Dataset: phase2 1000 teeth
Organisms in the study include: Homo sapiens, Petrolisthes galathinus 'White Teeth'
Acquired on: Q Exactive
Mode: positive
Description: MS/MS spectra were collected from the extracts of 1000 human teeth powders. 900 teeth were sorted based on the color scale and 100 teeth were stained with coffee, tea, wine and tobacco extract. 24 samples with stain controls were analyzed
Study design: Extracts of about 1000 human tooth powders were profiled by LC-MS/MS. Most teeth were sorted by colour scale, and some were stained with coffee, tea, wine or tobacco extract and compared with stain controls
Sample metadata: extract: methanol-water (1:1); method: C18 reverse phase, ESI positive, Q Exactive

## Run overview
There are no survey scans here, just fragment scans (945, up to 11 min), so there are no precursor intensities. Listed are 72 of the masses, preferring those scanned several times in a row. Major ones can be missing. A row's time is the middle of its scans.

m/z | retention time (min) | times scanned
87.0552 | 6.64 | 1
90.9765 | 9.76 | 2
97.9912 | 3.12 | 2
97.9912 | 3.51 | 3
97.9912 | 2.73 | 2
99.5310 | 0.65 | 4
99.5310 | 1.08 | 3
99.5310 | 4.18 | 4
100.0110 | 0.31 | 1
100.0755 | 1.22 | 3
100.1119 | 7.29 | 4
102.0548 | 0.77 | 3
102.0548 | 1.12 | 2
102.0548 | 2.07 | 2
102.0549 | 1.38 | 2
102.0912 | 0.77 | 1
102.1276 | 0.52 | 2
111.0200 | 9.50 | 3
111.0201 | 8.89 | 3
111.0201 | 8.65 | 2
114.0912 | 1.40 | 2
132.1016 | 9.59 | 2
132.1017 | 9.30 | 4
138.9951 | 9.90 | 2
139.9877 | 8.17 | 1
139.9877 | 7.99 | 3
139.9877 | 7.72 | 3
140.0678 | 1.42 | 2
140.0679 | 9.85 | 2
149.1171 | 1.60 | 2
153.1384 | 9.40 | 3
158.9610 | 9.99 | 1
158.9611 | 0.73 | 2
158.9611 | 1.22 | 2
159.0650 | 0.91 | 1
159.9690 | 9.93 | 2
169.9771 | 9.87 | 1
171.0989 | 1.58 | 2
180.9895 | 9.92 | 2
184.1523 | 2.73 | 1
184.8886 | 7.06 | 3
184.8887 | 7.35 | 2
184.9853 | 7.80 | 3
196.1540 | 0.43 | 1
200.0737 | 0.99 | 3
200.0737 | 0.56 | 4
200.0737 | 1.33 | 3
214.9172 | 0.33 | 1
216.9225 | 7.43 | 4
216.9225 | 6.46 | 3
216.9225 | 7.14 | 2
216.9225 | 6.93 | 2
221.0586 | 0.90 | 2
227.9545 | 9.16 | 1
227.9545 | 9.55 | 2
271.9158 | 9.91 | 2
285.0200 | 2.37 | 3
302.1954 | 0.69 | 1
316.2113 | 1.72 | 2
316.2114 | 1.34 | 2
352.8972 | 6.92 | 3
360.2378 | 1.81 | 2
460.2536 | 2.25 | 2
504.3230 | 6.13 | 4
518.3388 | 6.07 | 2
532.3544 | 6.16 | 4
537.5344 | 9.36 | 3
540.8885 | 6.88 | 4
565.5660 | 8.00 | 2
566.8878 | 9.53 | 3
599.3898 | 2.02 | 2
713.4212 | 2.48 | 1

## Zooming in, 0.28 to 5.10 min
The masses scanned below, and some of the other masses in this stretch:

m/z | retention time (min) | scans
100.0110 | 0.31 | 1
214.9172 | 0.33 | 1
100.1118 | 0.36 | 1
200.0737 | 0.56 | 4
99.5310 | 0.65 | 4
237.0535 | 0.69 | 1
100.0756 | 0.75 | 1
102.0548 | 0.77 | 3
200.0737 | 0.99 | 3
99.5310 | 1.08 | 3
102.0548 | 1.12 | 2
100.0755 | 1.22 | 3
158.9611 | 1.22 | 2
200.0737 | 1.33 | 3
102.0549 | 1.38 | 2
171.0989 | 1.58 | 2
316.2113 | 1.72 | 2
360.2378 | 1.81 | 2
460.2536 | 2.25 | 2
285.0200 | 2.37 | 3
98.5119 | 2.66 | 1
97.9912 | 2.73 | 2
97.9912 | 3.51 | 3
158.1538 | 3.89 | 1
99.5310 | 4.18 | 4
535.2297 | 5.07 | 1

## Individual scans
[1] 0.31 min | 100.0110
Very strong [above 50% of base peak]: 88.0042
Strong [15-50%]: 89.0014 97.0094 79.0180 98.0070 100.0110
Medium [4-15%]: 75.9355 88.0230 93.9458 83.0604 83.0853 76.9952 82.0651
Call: Formula: undetermined. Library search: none.

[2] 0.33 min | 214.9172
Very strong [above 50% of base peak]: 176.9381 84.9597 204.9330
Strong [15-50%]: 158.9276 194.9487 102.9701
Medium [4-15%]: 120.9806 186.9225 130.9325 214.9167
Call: Reads as inorganic or metal-containing ion. (p = 0.80)

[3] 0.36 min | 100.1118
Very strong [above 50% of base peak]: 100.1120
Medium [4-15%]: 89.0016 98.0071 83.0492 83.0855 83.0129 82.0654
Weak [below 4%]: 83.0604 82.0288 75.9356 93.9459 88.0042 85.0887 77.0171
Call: The ion is C6H14N+.

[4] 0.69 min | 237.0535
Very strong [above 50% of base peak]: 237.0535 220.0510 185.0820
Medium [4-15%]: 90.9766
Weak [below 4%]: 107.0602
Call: Tentative formulas, best first: C10H10ClN4O+, score 0.81. The first would be C10H9ClN4O as [M+H]+. Under C10H10ClN4O+: fragment formulas: 185.0820 C10H9N4+, 107.0602 C6H7N2+. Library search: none.

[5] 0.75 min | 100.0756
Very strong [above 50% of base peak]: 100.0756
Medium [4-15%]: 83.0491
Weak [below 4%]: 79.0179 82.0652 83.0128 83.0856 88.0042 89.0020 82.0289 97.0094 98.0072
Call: Likely formula C5H9NO ([M+H]+, ion C5H10NO+).

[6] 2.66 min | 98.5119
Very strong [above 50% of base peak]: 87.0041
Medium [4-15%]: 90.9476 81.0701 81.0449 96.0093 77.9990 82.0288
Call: Formula: undetermined. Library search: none.

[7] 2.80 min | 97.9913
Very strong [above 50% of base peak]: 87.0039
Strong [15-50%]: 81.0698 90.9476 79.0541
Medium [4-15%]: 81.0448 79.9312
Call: Formula: undetermined. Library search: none.

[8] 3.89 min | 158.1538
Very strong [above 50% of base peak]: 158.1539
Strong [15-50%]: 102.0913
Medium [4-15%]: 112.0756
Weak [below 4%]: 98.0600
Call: Likely formula C9H19NO ([M+H]+, ion C9H20NO+). This scan alone may not settle the call. (p = 0.91).
Annotated peaks: 102.0913 = C5H12NO+ loss of C4H8 | 158.1539 = C9H20NO+ precursor

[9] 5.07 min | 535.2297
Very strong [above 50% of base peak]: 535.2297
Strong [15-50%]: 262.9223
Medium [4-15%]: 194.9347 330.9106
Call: The ion is C29H36NaO8+. This scan alone may not settle the call.

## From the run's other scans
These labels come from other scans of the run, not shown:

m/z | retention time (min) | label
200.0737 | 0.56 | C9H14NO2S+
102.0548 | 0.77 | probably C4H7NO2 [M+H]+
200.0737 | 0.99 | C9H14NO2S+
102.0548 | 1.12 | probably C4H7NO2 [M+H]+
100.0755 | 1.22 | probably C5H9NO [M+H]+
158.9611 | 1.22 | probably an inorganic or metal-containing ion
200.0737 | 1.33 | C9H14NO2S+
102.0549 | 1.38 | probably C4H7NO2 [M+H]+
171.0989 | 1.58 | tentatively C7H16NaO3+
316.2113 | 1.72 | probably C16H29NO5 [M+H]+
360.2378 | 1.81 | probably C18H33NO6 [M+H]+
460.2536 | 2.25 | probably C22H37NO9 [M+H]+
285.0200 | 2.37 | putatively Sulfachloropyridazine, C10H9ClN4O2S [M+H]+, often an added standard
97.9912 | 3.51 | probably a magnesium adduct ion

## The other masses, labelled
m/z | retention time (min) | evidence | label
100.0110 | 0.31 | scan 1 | not assigned
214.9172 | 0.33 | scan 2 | probably an inorganic or metal-containing ion
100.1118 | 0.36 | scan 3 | probably C6H14N+
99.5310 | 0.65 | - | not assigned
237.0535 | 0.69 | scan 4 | not assigned
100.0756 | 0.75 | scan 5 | probably C5H9NO [M+H]+
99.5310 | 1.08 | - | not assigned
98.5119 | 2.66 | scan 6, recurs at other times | not assigned (perhaps background, or a peak's tail)
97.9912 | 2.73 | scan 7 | not assigned
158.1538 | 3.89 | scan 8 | probably C9H19NO [M+H]+
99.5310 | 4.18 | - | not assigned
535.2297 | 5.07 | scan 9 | probably C29H36NaO8+